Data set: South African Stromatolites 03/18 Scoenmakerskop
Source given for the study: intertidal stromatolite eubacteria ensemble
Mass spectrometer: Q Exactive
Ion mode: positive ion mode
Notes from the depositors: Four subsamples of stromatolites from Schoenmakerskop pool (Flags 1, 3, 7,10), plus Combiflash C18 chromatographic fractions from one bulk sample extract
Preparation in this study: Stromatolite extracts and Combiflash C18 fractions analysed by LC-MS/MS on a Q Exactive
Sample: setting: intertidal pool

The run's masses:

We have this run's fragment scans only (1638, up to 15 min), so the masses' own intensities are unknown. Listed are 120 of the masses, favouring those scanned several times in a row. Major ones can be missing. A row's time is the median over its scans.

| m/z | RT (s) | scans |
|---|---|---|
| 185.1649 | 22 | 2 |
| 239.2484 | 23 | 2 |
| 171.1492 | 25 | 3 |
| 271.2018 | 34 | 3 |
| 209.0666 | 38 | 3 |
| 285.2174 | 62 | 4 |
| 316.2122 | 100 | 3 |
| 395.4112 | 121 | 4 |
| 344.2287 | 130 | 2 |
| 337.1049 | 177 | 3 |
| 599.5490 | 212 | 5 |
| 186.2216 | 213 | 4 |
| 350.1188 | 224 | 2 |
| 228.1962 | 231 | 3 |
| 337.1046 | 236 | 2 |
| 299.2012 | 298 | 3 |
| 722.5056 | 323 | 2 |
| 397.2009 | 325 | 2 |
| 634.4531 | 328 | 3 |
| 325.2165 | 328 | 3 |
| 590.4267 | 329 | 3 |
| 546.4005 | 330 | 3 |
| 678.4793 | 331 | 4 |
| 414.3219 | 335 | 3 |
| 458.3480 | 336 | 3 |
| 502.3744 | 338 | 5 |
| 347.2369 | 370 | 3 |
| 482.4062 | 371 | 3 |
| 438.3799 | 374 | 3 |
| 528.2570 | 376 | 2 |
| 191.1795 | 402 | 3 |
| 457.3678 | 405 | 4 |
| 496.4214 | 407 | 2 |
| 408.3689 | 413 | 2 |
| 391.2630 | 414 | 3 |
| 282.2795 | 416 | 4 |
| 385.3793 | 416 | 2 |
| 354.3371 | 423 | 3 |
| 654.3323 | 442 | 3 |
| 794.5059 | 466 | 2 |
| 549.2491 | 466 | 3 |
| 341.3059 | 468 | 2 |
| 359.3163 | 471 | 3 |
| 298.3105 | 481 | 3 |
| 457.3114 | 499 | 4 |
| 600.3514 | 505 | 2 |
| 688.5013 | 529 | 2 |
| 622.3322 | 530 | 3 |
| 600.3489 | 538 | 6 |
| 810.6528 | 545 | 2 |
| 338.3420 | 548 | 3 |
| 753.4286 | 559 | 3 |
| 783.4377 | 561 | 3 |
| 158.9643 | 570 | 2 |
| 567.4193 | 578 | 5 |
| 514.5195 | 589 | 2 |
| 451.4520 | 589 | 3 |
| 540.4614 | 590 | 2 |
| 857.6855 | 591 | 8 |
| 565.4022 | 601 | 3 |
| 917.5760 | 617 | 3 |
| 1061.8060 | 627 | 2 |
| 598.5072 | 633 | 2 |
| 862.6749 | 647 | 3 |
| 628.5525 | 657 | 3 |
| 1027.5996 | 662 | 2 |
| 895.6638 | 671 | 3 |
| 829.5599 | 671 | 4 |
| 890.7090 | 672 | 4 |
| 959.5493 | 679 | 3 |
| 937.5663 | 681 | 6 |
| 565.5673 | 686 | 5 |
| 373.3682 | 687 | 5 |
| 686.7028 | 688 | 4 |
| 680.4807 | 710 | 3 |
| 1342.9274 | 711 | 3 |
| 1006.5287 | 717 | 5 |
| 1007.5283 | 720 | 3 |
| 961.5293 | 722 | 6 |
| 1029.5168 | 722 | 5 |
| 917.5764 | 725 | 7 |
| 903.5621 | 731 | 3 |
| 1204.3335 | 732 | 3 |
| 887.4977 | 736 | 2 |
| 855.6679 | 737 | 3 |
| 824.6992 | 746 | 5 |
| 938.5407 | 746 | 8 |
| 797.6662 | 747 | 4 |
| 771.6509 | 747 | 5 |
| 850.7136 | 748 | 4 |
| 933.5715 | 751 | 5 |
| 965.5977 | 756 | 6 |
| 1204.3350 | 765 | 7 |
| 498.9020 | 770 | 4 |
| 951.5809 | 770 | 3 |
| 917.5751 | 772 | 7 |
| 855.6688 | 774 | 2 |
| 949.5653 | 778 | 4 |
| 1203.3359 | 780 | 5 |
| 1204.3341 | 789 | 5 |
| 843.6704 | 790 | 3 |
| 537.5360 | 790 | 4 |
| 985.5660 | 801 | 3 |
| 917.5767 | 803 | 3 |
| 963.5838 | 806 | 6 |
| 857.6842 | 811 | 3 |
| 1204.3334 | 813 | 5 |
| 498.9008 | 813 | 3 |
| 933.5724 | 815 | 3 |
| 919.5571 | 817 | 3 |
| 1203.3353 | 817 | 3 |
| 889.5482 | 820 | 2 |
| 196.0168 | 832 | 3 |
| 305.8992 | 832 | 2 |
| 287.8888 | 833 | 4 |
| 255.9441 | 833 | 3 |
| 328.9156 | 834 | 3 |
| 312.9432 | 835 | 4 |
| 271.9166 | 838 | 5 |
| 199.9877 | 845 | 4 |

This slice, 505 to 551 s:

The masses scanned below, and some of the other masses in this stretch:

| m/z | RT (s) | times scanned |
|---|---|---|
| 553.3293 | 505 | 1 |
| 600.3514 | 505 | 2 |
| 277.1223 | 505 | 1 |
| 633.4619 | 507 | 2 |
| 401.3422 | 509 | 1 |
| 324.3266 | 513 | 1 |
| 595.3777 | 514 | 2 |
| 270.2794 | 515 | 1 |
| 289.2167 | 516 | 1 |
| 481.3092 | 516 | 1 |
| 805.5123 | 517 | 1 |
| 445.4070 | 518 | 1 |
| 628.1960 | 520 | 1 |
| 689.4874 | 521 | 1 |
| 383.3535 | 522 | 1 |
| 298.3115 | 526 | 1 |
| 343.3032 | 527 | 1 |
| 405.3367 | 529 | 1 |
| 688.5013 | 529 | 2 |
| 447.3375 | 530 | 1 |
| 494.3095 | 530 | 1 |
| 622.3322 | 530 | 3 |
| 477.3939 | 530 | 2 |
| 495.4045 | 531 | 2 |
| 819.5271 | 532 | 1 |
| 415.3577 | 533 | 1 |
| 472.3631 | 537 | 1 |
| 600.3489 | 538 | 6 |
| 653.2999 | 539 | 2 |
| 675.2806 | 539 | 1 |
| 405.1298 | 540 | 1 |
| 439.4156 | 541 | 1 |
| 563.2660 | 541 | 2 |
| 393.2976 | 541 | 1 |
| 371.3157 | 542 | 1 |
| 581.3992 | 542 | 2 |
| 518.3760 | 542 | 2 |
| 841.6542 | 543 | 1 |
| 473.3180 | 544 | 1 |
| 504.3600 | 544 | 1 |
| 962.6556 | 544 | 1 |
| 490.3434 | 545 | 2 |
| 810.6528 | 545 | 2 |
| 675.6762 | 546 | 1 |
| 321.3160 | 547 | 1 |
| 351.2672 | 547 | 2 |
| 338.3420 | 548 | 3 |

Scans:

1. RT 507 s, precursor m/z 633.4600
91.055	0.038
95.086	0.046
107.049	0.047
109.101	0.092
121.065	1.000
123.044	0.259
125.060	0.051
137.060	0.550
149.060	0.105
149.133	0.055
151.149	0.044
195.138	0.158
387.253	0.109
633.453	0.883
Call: Low-mass fragments fit 149.133 C11H17+, 125.060 C7H9O2+, 123.044 C7H7O2+, 121.065 C8H9O+, 109.101 C8H13+. Candidate ion formulas, none certain: C34H65O10+, score 0.17.

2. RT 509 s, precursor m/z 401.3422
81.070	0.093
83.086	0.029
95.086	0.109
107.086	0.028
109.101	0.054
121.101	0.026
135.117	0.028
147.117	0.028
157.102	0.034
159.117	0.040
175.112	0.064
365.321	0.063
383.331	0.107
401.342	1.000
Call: Neutral formula C27H44O2 ([M+H]+); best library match 7-Oxocholesterol, SMILES CC(C)CCCC(C)C1CCC2C3C(=O)C=C4CC(O)CCC4(C)C3CCC12C. Ambiguous: Calcidiol (C=C1CCC(O)CC1=CC=C1CCCC2(C)C1CCC2C(C)CCCC(C)(C)O) fits too.
Annotated peaks:
- 81.070 C6H9+
- 83.086 C6H11+
- 95.086 C7H11+
- 107.086 C8H11+
- 109.101 C8H13+
- 121.101 C9H13+
- 135.117 C10H15+
- 147.117 C11H15+
- 157.102 C12H13+
- 159.117 C12H15+
- 175.112 C12H15O+
- 365.321 C27H41+ (2 H2O lost)
- 383.331 C27H43O+ (H2O lost)
- 401.342 C27H45O2+ precursor

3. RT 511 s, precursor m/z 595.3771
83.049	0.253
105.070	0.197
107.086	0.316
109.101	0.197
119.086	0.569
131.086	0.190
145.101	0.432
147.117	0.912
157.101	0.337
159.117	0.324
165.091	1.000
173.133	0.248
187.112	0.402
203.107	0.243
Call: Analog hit: Astaxanthin | CC(C=CC=C(C)C=CC1C(C)C(=O)C(=O)CC1(C)C)=CC=CC=C(C)C=CC=C(C)C=CC1C(C)C(=O)C(=O)CC1(C)C | [M+H]+ | delta -2.0157 | -H2. Ion C40H51O4+, neutral C40H50O4. Treat the relationship as a lead only.
Annotated peaks:
- 105.070 C8H9+
- 107.086 C8H11+
- 109.101 C8H13+
- 119.086 C9H11+
- 131.086 C10H11+
- 145.101 C11H13+
- 147.117 C11H15+
- 157.101 C12H13+
- 159.117 C12H15+
- 173.133 C13H17+
- 187.112 C13H15O+

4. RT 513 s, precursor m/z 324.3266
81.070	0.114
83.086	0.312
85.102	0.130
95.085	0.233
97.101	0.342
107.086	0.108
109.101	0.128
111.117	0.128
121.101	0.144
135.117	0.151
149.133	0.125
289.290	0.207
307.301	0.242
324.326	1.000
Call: Likely the lipid FA 21:1 amide (C21H41NO, [M+H]+).
Annotated peaks:
- 81.070 C6H9+
- 83.086 C6H11+
- 85.102 C6H13+
- 95.085 C7H11+
- 97.101 C7H13+
- 107.086 C8H11+
- 109.101 C8H13+
- 111.117 C8H15+
- 121.101 C9H13+
- 135.117 C10H15+
- 149.133 C11H17+
- 289.290 C21H37+ (H2O + NH3 lost)
- 307.301 C21H39O+ (NH3 lost)
- 324.326 C21H42NO+ precursor

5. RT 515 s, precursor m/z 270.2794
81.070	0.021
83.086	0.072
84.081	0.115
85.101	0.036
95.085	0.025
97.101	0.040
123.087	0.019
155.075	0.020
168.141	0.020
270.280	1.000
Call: C17H36NO+; most likely C17H35NO as [M+H]+. No structure assigned.
Annotated peaks:
- 81.070 C6H9+
- 83.086 C6H11+ (C11H25NO lost)
- 84.081 C5H10N+ (C12H26O lost)
- 85.101 C6H13+ (C11H23NO lost)
- 95.085 C7H11+
- 97.101 C7H13+ (C10H23NO lost)
- 270.280 C17H36NO+ precursor

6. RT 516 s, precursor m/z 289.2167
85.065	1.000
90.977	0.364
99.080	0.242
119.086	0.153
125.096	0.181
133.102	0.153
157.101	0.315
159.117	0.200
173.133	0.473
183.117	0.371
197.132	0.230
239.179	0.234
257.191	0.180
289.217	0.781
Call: Composition C19H29O2+; not identified further.
Annotated peaks:
- 85.065 C5H9O+
- 99.080 C6H11O+ (C13H18O lost)
- 119.086 C9H11+ (C10H18O2 lost)
- 125.096 C8H13O+ (C11H16O lost)
- 133.102 C10H13+ (C9H16O2 lost)
- 157.101 C12H13+ (C7H16O2 lost)
- 159.117 C12H15+ (C7H14O2 lost)
- 173.133 C13H17+ (C6H12O2 lost)
- 239.179 C18H23+
- 257.191 C18H25O+ (CH4O lost)
- 289.217 C19H29O2+ precursor

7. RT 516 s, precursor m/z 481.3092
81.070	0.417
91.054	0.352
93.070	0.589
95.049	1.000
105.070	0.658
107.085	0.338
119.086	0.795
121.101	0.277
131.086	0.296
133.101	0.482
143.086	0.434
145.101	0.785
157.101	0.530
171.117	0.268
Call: Low-mass fragments fit 171.117 C13H15+, 157.101 C12H13+, 145.101 C11H13+, 143.086 C11H11+, 133.101 C10H13+, 131.086 C10H11+, 121.101 C9H13+, 119.086 C9H11+, 107.085 C8H11+, 105.070 C8H9+, 95.049 C6H7O+, 93.070 C7H9+, 91.054 C7H7+, 81.070 C6H9+. Commonly read as 91.054 (benzyl or tropylium), though other structures fit. Candidate ion formulas, none certain: C26H45N2O4S+, score 0.37; C34H41O2+, score 0.11.

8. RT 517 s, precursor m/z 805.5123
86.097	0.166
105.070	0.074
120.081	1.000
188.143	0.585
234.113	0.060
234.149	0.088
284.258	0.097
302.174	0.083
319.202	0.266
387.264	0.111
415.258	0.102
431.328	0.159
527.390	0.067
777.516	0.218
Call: Ion formula probably C46H69N4O8+.
Annotated peaks:
- 86.097 C5H12N+
- 105.070 C8H9+
- 120.081 C8H10N+
- 188.143 C13H18N+
- 234.113 C13H16NO3+
- 234.149 C14H20NO2+
- 284.258 C17H34NO2+
- 319.202 C18H27N2O3+
- 387.264 C23H35N2O3+
- 415.258 C24H35N2O4+
- 431.328 C26H43N2O3+
- 527.390 C37H51O2+
- 777.516 C45H69N4O7+ (CO lost)

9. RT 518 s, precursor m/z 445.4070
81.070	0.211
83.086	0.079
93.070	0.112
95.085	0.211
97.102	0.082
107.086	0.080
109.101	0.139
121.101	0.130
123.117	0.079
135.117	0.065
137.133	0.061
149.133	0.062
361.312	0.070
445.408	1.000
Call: Low-mass fragments fit 149.133 C11H17+, 137.133 C10H17+, 135.117 C10H15+, 123.117 C9H15+, 121.101 C9H13+, 109.101 C8H13+, 107.086 C8H11+, 97.102 C7H13+, 95.085 C7H11+, 93.070 C7H9+, 83.086 C6H11+, 81.070 C6H9+.

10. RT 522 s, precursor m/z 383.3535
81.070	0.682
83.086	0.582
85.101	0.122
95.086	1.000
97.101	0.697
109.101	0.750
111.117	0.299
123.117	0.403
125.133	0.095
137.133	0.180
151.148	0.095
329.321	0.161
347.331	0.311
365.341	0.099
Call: C24H47O3+; most likely C24H46O3 as [M+H]+. No structure assigned.
Annotated peaks:
- 81.070 C6H9+
- 83.086 C6H11+
- 85.101 C6H13+
- 95.086 C7H11+
- 97.101 C7H13+
- 109.101 C8H13+
- 111.117 C8H15+
- 123.117 C9H15+
- 125.133 C9H17+
- 137.133 C10H17+
- 151.148 C11H19+
- 329.321 C24H41+ (3 H2O lost)
- 347.331 C24H43O+ (2 H2O lost)
- 365.341 C24H45O2+ (H2O lost)

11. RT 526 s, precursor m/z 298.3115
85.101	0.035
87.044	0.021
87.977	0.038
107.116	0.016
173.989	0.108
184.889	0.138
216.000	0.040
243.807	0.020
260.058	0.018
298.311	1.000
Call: Low-mass fragments fit 87.044 C4H7O2+, 85.101 C6H13+.

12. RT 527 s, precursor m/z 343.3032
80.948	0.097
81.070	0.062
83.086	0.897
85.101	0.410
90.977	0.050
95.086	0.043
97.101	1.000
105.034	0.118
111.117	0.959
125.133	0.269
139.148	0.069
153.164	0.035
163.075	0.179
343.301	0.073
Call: Low-mass fragments fit 139.148 C10H19+, 125.133 C9H17+, 111.117 C8H15+, 97.101 C7H13+, 85.101 C6H13+, 83.086 C6H11+, 81.070 C6H9+. Candidate ion formulas, none certain: C21H43OS+, score 0.26.

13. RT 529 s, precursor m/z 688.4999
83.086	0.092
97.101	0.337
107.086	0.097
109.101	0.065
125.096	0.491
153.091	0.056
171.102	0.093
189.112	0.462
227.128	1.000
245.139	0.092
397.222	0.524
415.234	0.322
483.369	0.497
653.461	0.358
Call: Ion formula probably C37H70NO10+.
Annotated peaks:
- 83.086 C6H11+
- 97.101 C7H13+
- 107.086 C8H11+
- 109.101 C8H13+
- 125.096 C8H13O+
- 153.091 C9H13O2+
- 171.102 C9H15O3+
- 189.112 C9H17O4+
- 227.128 C12H19O4+
- 245.139 C12H21O5+
- 415.234 C21H35O8+
- 483.369 C28H51O6+
- 653.461 C37H65O9+ (H2O + NH3 lost)

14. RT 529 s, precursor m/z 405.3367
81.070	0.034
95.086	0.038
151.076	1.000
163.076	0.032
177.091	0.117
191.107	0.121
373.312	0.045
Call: Ion formula probably C26H45O3+.
Annotated peaks:
- 151.076 C9H11O2+
- 177.091 C11H13O2+
- 191.107 C12H15O2+
- 373.312 C25H41O2+ (CH4O lost)

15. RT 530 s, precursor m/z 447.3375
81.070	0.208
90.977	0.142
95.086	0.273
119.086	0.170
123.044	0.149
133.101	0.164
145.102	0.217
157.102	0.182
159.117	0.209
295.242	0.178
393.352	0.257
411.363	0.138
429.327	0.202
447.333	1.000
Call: Precursor loses H2O to 429.327. Low-mass fragments fit 159.117 C12H15+, 157.102 C12H13+, 145.102 C11H13+, 133.101 C10H13+, 123.044 C7H7O2+, 119.086 C9H11+, 95.086 C7H11+, 81.070 C6H9+.

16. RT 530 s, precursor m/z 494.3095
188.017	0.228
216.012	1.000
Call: Candidate ion formulas, none certain: C25H45NNaO7+, score 0.26.

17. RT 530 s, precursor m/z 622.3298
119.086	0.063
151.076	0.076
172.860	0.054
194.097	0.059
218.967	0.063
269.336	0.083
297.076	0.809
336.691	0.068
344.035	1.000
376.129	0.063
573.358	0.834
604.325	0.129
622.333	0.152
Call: Low-mass fragments fit 151.076 C9H11O2+, 119.086 C9H11+.

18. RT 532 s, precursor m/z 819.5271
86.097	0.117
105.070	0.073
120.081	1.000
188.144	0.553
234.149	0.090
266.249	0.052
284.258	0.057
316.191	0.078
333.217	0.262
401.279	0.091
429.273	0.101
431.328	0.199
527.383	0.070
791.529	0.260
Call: Low-mass fragments fit 120.081 C8H10N+, 105.070 C8H9+, 86.097 C5H12N+. Commonly read as 120.081 (phenylalanine immonium), though other structures fit.

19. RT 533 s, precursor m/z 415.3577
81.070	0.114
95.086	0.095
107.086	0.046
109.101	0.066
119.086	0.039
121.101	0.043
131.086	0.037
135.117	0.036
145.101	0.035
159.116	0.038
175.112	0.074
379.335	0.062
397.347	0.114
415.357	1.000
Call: C28H47O2+; most likely C28H46O2 as [M+H]+. No structure assigned.
Chance of each structure for C28H46O2 [M+H]+:
- 7-Ketocampesterol, CC(C)C(C)CCC(C)C1CCC2C3C(=O)C=C4CC(O)CCC4(C)C3CCC12C 12%
- CC(C)C(C)CCC(C)C1CCC2C3C(C=O)=C4CC(O)CCC4(C)C3CCC12C 10%
- 5a-Campestan-3,6-dion, CC(C)C(C)CCC(C)C1CCC2C3CC(=O)C4CC(=O)CCC4(C)C3CCC12C 4%
- CCC(CCCC1CCC2C3C(=O)C=C4CC(O)CCC4(C)C3CCC12C)C(C)C 4%
- CC(CCCC(C)(C)C)C1CCC2C3C(=O)C=C4CC(O)CCC4(C)C3CCC12C 3%
- other 67%
Annotated peaks:
- 81.070 C6H9+
- 95.086 C7H11+
- 107.086 C8H11+
- 109.101 C8H13+
- 119.086 C9H11+
- 121.101 C9H13+
- 131.086 C10H11+
- 135.117 C10H15+
- 145.101 C11H13+
- 159.116 C12H15+
- 175.112 C12H15O+
- 379.335 C28H43+ (2 H2O lost)
- 397.347 C28H45O+ (H2O lost)
- 415.357 C28H47O2+ precursor

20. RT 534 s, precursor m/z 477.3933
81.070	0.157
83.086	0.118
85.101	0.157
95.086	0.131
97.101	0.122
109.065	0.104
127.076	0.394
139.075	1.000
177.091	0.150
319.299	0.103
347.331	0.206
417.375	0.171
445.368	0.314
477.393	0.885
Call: Composition C30H53O4+; not identified further.
Annotated peaks:
- 81.070 C6H9+
- 83.086 C6H11+
- 85.101 C6H13+
- 95.086 C7H11+
- 97.101 C7H13+
- 109.065 C7H9O+
- 127.076 C7H11O2+
- 139.075 C8H11O2+
- 177.091 C11H13O2+
- 319.299 C22H39O+ (C8H14O3 lost)
- 347.331 C24H43O+ (C6H10O3 lost)
- 445.368 C29H49O3+ (CH4O lost)
- 477.393 C30H53O4+ precursor

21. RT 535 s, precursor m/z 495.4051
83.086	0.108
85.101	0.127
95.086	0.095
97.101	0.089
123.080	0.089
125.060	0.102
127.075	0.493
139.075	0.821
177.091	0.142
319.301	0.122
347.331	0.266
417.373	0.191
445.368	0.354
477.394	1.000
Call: Composition C30H55O5+; not identified further.
Annotated peaks:
- 83.086 C6H11+
- 85.101 C6H13+
- 95.086 C7H11+
- 97.101 C7H13+
- 123.080 C8H11O+
- 125.060 C7H9O2+
- 127.075 C7H11O2+
- 139.075 C8H11O2+
- 177.091 C11H13O2+
- 319.301 C22H39O+ (C8H16O4 lost)
- 347.331 C24H43O+ (C6H12O4 lost)
- 417.373 C28H49O2+ (C2H6O3 lost)
- 445.368 C29H49O3+
- 477.394 C30H53O4+ (H2O lost)

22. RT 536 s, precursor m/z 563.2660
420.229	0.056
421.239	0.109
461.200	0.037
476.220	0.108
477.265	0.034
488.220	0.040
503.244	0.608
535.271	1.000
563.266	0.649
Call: Ion formula probably C34H35N4O4+. Class: Tetrapyrroles and derivatives.
Chance of each structure for C34H34N4O4 [M+H]+:
- C=CC1=C(C)c2cc3[nH]c(cc4nc(cc5[nH]c(cc1n2)c(C)c5CCC(=O)O)C(CCOC=O)=C4C)c(C)c3C=C 17%
- other 83%
Annotated peaks:
- 420.229 C25H30N3O3+ (C9H5NO lost)
- 476.220 C30H28N4O2+•
- 503.244 C32H31N4O2+ (C2H4O2 lost)
- 535.271 C33H35N4O3+ (CO lost)
- 563.266 C34H35N4O4+ precursor

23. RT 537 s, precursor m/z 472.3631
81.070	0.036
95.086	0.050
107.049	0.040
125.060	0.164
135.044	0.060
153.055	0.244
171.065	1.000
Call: C26H50NO6+; most likely C26H46O6 as [M+NH4]+. No structure assigned.
Annotated peaks:
- 95.086 C7H11+
- 107.049 C7H7O+
- 125.060 C7H9O2+
- 135.044 C8H7O2+
- 153.055 C8H9O3+
- 171.065 C8H11O4+

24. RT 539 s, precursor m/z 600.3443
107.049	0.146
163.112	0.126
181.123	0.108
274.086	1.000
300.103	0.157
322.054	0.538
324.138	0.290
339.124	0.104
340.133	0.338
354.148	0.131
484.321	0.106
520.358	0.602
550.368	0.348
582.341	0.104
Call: Low-mass fragments fit 163.112 C11H15O+, 107.049 C7H7O+.

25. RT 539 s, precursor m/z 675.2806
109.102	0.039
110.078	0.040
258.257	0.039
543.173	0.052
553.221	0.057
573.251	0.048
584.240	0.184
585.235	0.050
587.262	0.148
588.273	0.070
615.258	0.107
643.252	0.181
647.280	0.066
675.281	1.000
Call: C37H40N4NaO7+; most likely C37H40N4O7 as [M+Na]+. No structure assigned. Another ion of the same compound would help confirm this.
Annotated peaks:
- 109.102 C8H13+
- 573.251 C35H33N4O4+
- 587.262 C34H36N4NaO4+ (C3H4O3 lost)
- 615.258 C35H36N4NaO5+ (C2H4O2 lost)
- 643.252 C36H36N4NaO6+ (CH4O lost)
- 675.281 C37H40N4NaO7+ precursor

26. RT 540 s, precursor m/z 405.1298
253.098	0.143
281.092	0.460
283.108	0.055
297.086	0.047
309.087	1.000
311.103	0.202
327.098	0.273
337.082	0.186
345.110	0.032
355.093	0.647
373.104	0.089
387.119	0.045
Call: C19H21N2O8+ fits the precursor's mass; [M+H]+ of C19H20N2O8. Structure not assigned.
Annotated peaks:
- 253.098 C15H13N2O2+ (C4H8O6 lost)
- 281.092 C16H13N2O3+ (C3H8O5 lost)
- 283.108 C16H15N2O3+ (C3H6O5 lost)
- 309.087 C17H13N2O4+
- 311.103 C17H15N2O4+ (C2H6O4 lost)
- 327.098 C17H15N2O5+ (C2H6O3 lost)
- 337.082 C18H13N2O5+
- 355.093 C18H15N2O6+
- 373.104 C18H17N2O7+ (CH4O lost)
- 387.119 C19H19N2O7+ (H2O lost)

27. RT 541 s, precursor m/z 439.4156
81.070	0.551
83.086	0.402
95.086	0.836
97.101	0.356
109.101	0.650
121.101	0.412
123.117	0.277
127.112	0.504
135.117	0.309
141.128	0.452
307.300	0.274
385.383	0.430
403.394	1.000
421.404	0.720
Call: Composition C28H55O3+; not identified further.
Annotated peaks:
- 81.070 C6H9+
- 83.086 C6H11+
- 95.086 C7H11+
- 97.101 C7H13+
- 109.101 C8H13+
- 121.101 C9H13+
- 123.117 C9H15+
- 127.112 C8H15O+
- 135.117 C10H15+
- 141.128 C9H17O+
- 307.300 C21H39O+ (C7H16O2 lost)
- 385.383 C28H49+ (3 H2O lost)
- 403.394 C28H51O+ (2 H2O lost)
- 421.404 C28H53O2+ (H2O lost)

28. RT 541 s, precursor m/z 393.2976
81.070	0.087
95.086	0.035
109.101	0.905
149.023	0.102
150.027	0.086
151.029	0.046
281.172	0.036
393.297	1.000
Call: Ion formula probably C22H42NaO4+. This spectrum alone may not be enough to confirm it.
Chance of each structure for C22H42O4 [M+Na]+:
- Dioctyl adipate, CCCCCCCCOC(=O)CCCCC(=O)OCCCCCCCC 26%
- Di(2-ethylhexyl) adipate, CCCCC(CC)COC(=O)CCCCC(=O)OCC(CC)CCCC 7%
- other 67%
Annotated peaks:
- 81.070 C6H9+
- 109.101 C8H13+
- 393.297 C22H42NaO4+ precursor

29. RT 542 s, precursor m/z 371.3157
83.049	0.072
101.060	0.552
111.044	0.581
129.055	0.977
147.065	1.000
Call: Likely Di(2-ethylhexyl) adipate, CCCCC(CC)COC(=O)CCCCC(=O)OCC(CC)CCCC (C22H42O4, [M+H]+). Class: Fatty Acyls.
Chance of each structure for C22H42O4 [M+H]+:
- Di(2-ethylhexyl) adipate, CCCCC(CC)COC(=O)CCCCC(=O)OCC(CC)CCCC 87%
- other 13%
Annotated peaks:
- 83.049 C5H7O+
- 101.060 C5H9O2+
- 111.044 C6H7O2+
- 129.055 C6H9O3+
- 147.065 C6H11O4+

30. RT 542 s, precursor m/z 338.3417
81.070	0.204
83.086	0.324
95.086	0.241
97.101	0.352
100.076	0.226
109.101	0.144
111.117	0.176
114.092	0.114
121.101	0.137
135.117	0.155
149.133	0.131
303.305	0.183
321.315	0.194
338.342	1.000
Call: Composition C22H44NO+; not identified further. Class: Fatty Acyls. May be an in-source fragment.
Annotated peaks:
- 81.070 C6H9+
- 83.086 C6H11+
- 95.086 C7H11+
- 97.101 C7H13+
- 100.076 C5H10NO+
- 109.101 C8H13+
- 111.117 C8H15+
- 114.092 C6H12NO+
- 121.101 C9H13+
- 135.117 C10H15+
- 149.133 C11H17+
- 303.305 C22H39+ (H2O + NH3 lost)
- 321.315 C22H41O+ (NH3 lost)
- 338.342 C22H44NO+ precursor

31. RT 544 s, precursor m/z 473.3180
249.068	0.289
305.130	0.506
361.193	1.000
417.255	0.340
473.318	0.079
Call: C29H46O3P+; most likely C29H45O3P as [M+H]+. No structure assigned. Class: Benzene and substituted derivatives.
Chance of each structure for C29H45O3P [M+H]+:
- CC(C)(C)c1ccc(OP(C)(=O)Oc2ccc(C(C)(C)C)cc2C(C)(C)C)c(C(C)(C)C)c1 25%
- bis(2,4-ditert-butylphenyl) methyl phosphite, COP(Oc1ccc(C(C)(C)C)cc1C(C)(C)C)Oc1ccc(C(C)(C)C)cc1C(C)(C)C 14%
- Cc1cc(C(C)(C)C)c(OP(O)Oc2ccc(C(C)(C)C)cc2C(C)(C)C)c(C(C)(C)C)c1 11%
- other 50%
Annotated peaks:
- 249.068 C13H14O3P+
- 305.130 C17H22O3P+ (C12H24 lost)
- 361.193 C21H30O3P+ (C8H16 lost)
- 417.255 C25H38O3P+ (C4H8 lost)
- 473.318 C29H46O3P+ precursor

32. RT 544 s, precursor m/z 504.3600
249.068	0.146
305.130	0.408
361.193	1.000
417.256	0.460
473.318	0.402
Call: Precursor loses CH5N to 473.318. Candidate ion formulas, none certain: C30H51NO3P+, score 0.18.

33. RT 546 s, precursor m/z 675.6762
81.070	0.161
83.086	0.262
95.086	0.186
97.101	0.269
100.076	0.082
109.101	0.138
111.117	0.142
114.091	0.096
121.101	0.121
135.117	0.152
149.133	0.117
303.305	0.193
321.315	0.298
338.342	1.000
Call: Composition C44H87N2O2+; not identified further. Class: Fatty Acyls.
Annotated peaks:
- 81.070 C6H9+
- 83.086 C6H11+
- 95.086 C7H11+
- 97.101 C7H13+
- 100.076 C5H10NO+
- 109.101 C8H13+
- 111.117 C8H15+
- 114.091 C6H12NO+
- 121.101 C9H13+
- 135.117 C10H15+
- 149.133 C11H17+
- 303.305 C22H39+
- 321.315 C22H41O+
- 338.342 C22H44NO+

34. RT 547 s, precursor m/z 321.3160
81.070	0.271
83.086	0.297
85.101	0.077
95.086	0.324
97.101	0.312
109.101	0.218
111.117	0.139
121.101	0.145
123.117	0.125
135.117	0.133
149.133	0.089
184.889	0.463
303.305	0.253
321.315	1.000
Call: Composition C22H41O+; not identified further. Class: Fatty Acyls. May be an in-source fragment.
Annotated peaks:
- 81.070 C6H9+
- 83.086 C6H11+
- 85.101 C6H13+
- 95.086 C7H11+
- 97.101 C7H13+
- 109.101 C8H13+
- 111.117 C8H15+
- 121.101 C9H13+
- 123.117 C9H15+ (C13H26O lost)
- 135.117 C10H15+ (C12H26O lost)
- 149.133 C11H17+ (C11H24O lost)
- 303.305 C22H39+ (H2O lost)
- 321.315 C22H41O+ precursor

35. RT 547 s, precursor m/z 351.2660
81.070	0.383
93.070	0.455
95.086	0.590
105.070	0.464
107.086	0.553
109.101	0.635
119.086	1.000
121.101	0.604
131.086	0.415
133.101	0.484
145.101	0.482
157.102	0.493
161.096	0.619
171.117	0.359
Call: Low-mass fragments fit 171.117 C13H15+, 157.102 C12H13+, 145.101 C11H13+, 133.101 C10H13+, 131.086 C10H11+, 121.101 C9H13+, 119.086 C9H11+, 109.101 C8H13+, 107.086 C8H11+, 105.070 C8H9+, 95.086 C7H11+, 93.070 C7H9+, 81.070 C6H9+. Candidate ion formulas, none certain: C18H40O4P+, score 0.14.

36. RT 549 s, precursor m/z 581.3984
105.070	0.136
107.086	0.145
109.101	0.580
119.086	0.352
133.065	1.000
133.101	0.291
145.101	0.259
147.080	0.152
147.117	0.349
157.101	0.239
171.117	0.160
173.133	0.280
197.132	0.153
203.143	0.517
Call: Composition C40H53O3+; not identified further. Class: Prenol lipids.
Annotated peaks:
- 105.070 C8H9+
- 107.086 C8H11+
- 109.101 C8H13+
- 119.086 C9H11+
- 133.065 C9H9O+
- 133.101 C10H13+
- 145.101 C11H13+
- 147.080 C10H11O+
- 147.117 C11H15+
- 157.101 C12H13+
- 171.117 C13H15+
- 173.133 C13H17+
- 197.132 C15H17+
- 203.143 C14H19O+

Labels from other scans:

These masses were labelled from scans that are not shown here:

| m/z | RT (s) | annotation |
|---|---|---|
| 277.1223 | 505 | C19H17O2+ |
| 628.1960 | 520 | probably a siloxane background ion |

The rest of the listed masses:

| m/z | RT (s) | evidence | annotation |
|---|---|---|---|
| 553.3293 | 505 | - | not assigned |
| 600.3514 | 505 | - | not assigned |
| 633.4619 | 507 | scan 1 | not assigned |
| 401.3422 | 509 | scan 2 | putatively 7-Oxocholesterol or an isomer, C27H44O2 [M+H]+ |
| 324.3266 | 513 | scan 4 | likely FA 21:1 amide, C21H41NO [M+H]+ |
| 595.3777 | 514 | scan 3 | probably C40H50O4 [M+H]+ |
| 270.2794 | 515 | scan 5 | probably C17H35NO [M+H]+ |
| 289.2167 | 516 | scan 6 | C19H29O2+ |
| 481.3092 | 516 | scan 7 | not assigned |
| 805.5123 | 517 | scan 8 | tentatively C46H69N4O8+ |
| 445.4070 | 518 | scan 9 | not assigned |
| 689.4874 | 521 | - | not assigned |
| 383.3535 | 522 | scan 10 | probably C24H46O3 [M+H]+ |
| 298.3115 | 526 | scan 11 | not assigned |
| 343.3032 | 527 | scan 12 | not assigned |
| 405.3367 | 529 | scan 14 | tentatively C26H45O3+ |
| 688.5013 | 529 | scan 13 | tentatively C37H70NO10+ |
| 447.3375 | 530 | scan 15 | not assigned |
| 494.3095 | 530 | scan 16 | not assigned |
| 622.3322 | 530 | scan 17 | not assigned |
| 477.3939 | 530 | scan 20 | C30H53O4+ |
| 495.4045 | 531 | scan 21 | C30H55O5+ |
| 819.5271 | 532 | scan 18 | not assigned |
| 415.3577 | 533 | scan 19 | probably C28H46O2 [M+H]+ |
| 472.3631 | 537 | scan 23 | probably C26H46O6 [M+NH4]+ |
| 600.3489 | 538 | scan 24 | not assigned |
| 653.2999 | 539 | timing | probably [M+H]+ of the molecule that gives 675.2806 (C37H40N4O7) |
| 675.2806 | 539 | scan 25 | probably C37H40N4O7 [M+Na]+ |
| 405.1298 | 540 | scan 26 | probably C19H20N2O8 [M+H]+ |
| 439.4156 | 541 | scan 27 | C28H55O3+ |
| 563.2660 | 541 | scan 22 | tentatively C34H35N4O4+ |
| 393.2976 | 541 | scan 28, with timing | probably [M+Na]+ of the molecule that gives 371.3157 (likely Di(2-ethylhexyl) adipate), usually a lab contaminant |
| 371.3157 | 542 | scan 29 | likely Di(2-ethylhexyl) adipate, C22H42O4 [M+H]+, usually a lab contaminant |
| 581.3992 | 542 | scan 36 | C40H53O3+ |
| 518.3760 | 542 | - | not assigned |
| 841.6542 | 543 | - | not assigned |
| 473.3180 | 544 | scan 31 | probably C29H45O3P [M+H]+ |
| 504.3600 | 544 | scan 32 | not assigned |
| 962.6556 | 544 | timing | probably [2M+NH4]+ of the molecule that gives 473.3180 (C29H45O3P) |
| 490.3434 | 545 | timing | probably [M+NH4]+ of the molecule that gives 473.3180 (C29H45O3P) |
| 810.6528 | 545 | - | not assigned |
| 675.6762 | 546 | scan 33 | C44H87N2O2+ |
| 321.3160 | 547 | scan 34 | C22H41O+ |
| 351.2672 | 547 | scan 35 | not assigned |
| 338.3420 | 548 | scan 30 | C22H44NO+ |

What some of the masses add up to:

- At 539 s, 2 masses probably come from one molecule, C37H40N4O7: 675.2806 [M+Na]+ and 653.2999 [M+H]+.
- At 542 s, 2 masses probably come from one molecule, likely Di(2-ethylhexyl) adipate (C22H42O4), usually a lab contaminant: 371.3157 [M+H]+ and 393.2976 [M+Na]+.
- At 544 s, 3 masses probably come from one molecule, C29H45O3P: 473.3180 [M+H]+, 490.3434 [M+NH4]+ and 962.6556 [2M+NH4]+.